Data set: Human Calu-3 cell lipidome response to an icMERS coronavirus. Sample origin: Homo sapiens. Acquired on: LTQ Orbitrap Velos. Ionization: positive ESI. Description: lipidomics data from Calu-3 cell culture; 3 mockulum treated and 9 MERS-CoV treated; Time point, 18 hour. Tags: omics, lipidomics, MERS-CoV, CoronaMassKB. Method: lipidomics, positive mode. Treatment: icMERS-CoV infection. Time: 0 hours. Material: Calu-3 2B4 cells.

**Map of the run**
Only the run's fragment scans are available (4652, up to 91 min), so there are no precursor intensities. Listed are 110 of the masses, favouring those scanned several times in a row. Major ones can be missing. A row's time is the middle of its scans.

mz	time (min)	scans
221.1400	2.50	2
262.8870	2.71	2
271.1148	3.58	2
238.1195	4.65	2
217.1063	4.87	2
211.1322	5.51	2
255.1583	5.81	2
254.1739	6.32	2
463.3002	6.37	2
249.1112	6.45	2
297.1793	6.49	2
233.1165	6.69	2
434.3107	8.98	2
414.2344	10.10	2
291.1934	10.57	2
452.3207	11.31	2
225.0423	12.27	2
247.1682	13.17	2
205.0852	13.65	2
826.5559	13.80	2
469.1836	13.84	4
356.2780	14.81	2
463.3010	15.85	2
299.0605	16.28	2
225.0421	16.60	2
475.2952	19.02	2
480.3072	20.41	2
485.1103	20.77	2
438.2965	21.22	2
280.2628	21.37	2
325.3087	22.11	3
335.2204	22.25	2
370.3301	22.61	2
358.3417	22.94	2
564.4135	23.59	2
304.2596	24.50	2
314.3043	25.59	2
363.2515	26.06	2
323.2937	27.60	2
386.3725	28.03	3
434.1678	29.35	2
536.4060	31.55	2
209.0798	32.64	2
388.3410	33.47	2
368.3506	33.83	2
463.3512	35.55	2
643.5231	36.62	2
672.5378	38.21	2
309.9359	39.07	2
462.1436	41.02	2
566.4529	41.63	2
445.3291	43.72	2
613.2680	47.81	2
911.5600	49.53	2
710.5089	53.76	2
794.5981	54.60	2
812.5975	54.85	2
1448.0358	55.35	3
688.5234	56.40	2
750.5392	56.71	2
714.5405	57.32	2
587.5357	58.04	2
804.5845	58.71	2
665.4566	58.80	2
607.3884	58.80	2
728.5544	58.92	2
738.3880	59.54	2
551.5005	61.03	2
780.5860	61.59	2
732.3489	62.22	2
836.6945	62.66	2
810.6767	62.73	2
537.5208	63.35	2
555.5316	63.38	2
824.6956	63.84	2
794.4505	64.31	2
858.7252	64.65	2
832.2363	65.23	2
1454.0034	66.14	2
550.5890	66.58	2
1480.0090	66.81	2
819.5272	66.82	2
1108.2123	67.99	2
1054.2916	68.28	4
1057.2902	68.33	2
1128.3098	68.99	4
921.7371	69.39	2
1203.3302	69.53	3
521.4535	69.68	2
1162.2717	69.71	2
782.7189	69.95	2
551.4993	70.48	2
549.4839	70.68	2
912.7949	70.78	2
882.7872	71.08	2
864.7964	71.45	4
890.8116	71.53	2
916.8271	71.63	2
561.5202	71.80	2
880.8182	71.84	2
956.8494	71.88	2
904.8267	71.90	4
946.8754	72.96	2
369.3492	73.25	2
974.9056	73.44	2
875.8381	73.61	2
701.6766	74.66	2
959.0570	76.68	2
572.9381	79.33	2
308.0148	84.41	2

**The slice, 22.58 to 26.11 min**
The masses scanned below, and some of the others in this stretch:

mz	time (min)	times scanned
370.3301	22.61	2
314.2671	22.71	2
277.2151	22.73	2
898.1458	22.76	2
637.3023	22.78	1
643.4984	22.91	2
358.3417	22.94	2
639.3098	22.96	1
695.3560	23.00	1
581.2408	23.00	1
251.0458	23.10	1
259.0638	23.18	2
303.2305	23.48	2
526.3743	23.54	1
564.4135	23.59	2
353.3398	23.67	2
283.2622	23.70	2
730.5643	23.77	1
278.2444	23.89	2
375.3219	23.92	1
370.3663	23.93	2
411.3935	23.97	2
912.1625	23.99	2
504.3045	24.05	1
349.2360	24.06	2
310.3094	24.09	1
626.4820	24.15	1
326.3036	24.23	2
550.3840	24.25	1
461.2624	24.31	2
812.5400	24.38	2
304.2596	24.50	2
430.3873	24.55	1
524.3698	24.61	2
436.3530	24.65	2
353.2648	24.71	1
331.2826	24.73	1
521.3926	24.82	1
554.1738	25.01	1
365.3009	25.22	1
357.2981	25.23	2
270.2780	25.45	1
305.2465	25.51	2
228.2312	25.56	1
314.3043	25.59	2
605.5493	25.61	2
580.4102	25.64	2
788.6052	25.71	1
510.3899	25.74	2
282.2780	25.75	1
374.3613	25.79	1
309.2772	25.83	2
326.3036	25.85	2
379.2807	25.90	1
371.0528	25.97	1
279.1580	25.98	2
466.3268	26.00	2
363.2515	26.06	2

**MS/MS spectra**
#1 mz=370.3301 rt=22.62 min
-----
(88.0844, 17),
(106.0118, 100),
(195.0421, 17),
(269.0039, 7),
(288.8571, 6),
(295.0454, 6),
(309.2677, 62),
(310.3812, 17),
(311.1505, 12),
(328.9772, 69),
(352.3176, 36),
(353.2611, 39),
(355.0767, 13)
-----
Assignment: Ion formula C22H44NO3+; adduct and structure open. This scan alone may not settle the call. Much of the strong signal is not assigned to this ion.

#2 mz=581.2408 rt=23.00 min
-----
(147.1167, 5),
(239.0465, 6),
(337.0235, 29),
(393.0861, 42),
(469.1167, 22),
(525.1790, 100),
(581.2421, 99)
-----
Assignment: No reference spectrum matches. No confident formula. Neutral losses: C4H8 to 525.1790. By mass alone: 147.1167 C11H15+.

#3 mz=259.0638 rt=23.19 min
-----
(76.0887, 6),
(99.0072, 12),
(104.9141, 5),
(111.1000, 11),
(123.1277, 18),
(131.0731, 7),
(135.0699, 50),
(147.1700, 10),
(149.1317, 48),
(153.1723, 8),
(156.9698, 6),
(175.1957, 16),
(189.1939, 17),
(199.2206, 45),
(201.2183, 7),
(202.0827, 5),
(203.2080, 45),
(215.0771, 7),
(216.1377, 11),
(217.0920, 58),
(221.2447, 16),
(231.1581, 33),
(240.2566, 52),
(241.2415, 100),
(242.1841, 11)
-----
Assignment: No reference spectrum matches. No confident formula. By mass alone: 99.0072 C4H3O3+.

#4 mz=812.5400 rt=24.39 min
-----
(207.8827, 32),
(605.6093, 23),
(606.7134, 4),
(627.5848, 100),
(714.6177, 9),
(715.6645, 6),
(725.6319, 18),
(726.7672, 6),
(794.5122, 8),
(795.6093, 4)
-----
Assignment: Ion formula probably C44H79NO10P+. Confidence 0.52.

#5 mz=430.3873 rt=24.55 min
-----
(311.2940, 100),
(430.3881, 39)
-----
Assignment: Ion formula probably C25H52NO4+. Confidence 0.88.
Fragment ions: 430.3881 precursor | 311.2940 C20H39O2+

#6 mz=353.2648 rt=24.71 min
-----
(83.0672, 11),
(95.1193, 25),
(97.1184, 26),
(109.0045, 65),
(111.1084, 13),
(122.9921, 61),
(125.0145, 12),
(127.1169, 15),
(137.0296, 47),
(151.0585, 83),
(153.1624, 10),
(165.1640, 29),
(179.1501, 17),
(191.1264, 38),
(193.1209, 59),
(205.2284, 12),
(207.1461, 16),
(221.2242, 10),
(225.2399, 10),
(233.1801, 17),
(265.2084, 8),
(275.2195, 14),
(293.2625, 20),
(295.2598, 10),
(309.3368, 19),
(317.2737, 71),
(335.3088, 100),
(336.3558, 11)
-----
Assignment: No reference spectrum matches. No confident formula. Neutral losses: C6H6 to 275.2195.

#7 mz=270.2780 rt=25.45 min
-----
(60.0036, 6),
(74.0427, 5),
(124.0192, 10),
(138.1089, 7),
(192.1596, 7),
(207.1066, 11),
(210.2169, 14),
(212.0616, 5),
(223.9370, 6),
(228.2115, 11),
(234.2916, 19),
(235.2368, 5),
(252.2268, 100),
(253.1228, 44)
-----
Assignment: Ion formula probably C17H36NO+. This scan alone may not settle the call. Much of the strong signal is not assigned to this ion.

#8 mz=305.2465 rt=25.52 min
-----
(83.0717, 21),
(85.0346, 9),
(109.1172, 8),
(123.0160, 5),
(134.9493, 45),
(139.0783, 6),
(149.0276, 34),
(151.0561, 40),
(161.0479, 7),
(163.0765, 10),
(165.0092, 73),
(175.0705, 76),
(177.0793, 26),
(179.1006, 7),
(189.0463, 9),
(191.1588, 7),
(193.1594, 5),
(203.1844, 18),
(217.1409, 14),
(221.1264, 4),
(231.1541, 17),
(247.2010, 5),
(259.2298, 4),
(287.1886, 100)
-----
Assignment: Ion formula C20H33O2+; adduct and structure open. This scan alone may not settle the call. Much of the strong signal is not assigned to this ion.

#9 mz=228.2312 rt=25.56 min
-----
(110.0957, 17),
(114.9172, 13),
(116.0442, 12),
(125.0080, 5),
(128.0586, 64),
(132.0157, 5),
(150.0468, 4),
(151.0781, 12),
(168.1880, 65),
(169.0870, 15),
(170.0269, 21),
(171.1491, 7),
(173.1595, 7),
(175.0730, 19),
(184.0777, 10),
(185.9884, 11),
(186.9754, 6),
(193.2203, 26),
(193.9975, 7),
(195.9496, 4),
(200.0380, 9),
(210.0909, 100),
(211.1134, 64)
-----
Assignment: Ion formula probably C14H30NO+. Much of the strong signal is not assigned to this ion.

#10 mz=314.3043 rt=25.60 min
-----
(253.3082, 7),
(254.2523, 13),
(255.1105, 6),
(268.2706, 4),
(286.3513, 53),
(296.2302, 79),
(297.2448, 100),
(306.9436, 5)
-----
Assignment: Ion formula probably C19H40NO2+. Much of the strong signal is not assigned to this ion.

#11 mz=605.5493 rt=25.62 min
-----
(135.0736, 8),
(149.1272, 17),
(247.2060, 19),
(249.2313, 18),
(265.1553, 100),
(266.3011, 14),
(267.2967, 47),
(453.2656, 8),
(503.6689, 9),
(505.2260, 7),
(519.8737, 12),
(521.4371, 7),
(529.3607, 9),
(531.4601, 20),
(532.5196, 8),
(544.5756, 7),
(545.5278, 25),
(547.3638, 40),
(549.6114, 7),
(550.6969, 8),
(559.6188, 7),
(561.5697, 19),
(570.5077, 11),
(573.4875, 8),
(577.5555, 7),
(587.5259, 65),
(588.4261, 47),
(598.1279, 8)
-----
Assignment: Ion formula C39H73O4+; adduct and structure open. This scan alone may not settle the call.

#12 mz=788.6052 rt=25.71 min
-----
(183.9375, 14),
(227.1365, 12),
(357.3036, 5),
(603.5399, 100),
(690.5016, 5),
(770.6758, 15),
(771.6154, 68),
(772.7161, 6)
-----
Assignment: Ion formula probably C40H86NO13+. This scan alone may not settle the call. Much of the strong signal is not assigned to this ion.

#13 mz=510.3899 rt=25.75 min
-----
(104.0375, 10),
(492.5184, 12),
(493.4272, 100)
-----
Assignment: Ion formula probably C26H57NO6P+. This scan alone may not settle the call. Much of the strong signal is not assigned to this ion.

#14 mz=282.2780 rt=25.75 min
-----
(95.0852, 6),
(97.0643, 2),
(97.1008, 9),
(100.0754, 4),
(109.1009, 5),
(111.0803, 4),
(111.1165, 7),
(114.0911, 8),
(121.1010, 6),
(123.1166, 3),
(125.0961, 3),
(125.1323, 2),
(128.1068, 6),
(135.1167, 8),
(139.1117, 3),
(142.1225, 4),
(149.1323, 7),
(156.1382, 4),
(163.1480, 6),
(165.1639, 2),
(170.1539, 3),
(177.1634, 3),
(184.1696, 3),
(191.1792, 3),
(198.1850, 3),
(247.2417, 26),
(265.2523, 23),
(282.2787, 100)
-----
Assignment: Tentatively the lipid FA 18:1 amide (C18H35NO, [M+H]+). Confidence 0.61.
Fragment ions: 282.2787 precursor | 265.2523 C18H33O+ (loss of NH3) | 247.2417 C18H31+ (loss of H2O + NH3) | 198.1850 C12H24NO+ (loss of C6H12) | 184.1696 C11H22NO+ (loss of C7H14) | 170.1539 C10H20NO+ | 165.1639 C12H21+ | 156.1382 C9H18NO+ | 149.1323 C11H17+ | 142.1225 C8H16NO+ | 139.1117 C9H15O+ | 135.1167 C10H15+ | 128.1068 C7H14NO+ | 125.1323 C9H17+ | 125.0961 C8H13O+ | 123.1166 C9H15+ | 121.1010 C9H13+ | 114.0911 C6H12NO+ | 111.1165 C8H15+ | 111.0803 C7H11O+ | 109.1009 C8H13+ | 100.0754 C5H10NO+ | 97.1008 C7H13+ | 97.0643 C6H9O+ | 95.0852 C7H11+

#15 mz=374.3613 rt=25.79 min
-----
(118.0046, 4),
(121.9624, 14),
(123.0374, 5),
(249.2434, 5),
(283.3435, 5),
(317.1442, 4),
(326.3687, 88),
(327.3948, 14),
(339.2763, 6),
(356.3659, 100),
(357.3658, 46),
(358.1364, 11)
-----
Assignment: Ion formula probably C22H48NO3+. This scan alone may not settle the call.

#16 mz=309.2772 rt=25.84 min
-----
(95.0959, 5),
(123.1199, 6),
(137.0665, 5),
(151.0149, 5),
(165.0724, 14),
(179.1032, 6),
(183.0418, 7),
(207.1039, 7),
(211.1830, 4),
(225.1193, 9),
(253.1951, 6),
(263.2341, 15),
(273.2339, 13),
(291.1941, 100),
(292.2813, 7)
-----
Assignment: Ion formula C20H37O2+; adduct and structure open. This scan alone may not settle the call. Much of the strong signal is not assigned to this ion.

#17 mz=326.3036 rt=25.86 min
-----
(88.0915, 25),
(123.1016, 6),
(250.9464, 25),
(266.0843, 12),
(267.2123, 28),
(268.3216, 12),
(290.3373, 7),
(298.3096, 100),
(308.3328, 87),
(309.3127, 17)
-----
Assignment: Ion formula C20H40NO2+; adduct and structure open. Much of the strong signal is not assigned to this ion.

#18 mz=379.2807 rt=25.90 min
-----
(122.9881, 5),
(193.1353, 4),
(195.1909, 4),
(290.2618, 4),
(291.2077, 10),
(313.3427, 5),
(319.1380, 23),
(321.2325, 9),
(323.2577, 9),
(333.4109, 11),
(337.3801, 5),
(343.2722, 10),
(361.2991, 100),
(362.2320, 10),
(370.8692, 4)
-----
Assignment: Ion formula C21H40NaO4+; adduct and structure open. Another ion of the same compound would help confirm this. Much of the strong signal is not assigned to this ion.

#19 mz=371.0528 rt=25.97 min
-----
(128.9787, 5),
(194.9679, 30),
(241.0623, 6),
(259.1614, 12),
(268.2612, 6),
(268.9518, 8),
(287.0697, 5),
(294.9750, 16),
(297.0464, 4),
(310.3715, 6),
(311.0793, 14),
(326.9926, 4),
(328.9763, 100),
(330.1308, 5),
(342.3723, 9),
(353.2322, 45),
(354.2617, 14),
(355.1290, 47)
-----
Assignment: Reads as metal adduct ion. This scan alone may not settle the call. Confidence 0.75.

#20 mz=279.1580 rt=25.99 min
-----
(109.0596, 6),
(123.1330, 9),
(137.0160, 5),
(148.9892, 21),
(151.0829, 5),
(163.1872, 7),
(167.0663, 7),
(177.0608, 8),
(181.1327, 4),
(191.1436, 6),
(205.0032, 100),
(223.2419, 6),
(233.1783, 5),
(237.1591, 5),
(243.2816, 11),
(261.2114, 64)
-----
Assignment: Ion formula C16H23O4+; adduct and structure open. This scan alone may not settle the call. Much of the strong signal is not assigned to this ion.

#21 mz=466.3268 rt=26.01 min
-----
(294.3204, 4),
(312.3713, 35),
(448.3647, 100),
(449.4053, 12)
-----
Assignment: Ion formula C23H49NO6P+; adduct and structure open. This scan alone may not settle the call. Much of the strong signal is not assigned to this ion.

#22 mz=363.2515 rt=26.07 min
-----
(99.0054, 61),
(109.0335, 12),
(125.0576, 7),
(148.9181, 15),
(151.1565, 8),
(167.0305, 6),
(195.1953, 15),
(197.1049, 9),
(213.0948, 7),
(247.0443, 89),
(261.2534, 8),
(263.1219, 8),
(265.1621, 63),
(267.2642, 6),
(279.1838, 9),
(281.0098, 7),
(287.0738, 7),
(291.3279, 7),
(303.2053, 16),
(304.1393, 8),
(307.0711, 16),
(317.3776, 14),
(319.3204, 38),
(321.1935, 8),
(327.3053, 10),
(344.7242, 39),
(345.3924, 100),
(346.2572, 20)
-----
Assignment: Ion formula C22H35O4+; adduct and structure open. This scan alone may not settle the call. Much of the strong signal is not assigned to this ion.

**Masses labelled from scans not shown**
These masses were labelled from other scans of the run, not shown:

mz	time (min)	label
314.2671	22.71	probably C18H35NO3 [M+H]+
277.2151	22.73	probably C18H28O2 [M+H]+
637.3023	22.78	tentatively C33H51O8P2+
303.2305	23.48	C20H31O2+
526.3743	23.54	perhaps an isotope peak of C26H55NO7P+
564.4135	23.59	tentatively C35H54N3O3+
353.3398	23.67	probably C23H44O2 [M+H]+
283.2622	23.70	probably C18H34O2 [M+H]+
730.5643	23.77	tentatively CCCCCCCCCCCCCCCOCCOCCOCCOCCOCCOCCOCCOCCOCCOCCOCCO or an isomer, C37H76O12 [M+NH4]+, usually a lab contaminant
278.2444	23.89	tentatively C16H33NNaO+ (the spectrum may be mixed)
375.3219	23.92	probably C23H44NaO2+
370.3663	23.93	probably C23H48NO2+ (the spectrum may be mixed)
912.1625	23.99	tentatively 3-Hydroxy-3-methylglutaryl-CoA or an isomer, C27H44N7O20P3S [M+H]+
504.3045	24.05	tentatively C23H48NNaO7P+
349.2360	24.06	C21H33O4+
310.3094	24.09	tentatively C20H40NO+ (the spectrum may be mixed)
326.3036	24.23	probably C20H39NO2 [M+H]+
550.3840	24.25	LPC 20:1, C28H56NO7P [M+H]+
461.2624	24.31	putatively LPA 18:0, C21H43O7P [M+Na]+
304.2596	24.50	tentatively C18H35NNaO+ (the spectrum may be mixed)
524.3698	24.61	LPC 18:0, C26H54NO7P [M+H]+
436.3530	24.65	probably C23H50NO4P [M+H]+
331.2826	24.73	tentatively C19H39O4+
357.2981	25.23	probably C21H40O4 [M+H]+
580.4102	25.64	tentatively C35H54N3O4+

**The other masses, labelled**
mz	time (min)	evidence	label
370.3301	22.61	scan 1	probably C22H44NO3+ (the spectrum may be mixed)
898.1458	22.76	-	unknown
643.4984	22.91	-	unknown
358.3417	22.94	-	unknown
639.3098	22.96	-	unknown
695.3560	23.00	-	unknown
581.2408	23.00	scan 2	unknown
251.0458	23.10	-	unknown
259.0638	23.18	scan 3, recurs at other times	unknown (perhaps background, or a peak's tail)
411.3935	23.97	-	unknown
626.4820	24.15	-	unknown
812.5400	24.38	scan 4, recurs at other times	tentatively C44H79NO10P+ (perhaps background, or a peak's tail)
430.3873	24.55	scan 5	tentatively C25H52NO4+
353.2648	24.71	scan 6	unknown
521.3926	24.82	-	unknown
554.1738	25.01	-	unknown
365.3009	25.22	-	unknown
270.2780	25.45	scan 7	tentatively C17H36NO+ (the spectrum may be mixed)
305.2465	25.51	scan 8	probably C20H33O2+ (the spectrum may be mixed)
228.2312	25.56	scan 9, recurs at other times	tentatively C14H30NO+ (the spectrum may be mixed) (perhaps background, or a peak's tail)
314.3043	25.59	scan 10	tentatively C19H40NO2+ (the spectrum may be mixed)
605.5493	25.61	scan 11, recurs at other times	probably C39H73O4+ (perhaps background, or a peak's tail)
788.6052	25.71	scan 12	tentatively C40H86NO13+ (the spectrum may be mixed)
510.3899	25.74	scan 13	tentatively C26H57NO6P+ (the spectrum may be mixed)
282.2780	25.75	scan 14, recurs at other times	tentatively FA 18:1 amide, C18H35NO [M+H]+, usually a lab contaminant (perhaps background, or a peak's tail)
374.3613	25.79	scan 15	tentatively C22H48NO3+
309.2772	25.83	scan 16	probably C20H37O2+ (the spectrum may be mixed)
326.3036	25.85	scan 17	probably C20H40NO2+ (the spectrum may be mixed)
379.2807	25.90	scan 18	probably C21H40NaO4+ (the spectrum may be mixed)
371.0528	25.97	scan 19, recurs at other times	probably a metal adduct ion (perhaps background, or a peak's tail)
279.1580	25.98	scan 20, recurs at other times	probably C16H23O4+ (the spectrum may be mixed) (perhaps background, or a peak's tail)
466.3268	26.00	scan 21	probably C23H49NO6P+ (the spectrum may be mixed)
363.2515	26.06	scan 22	probably C22H35O4+ (the spectrum may be mixed)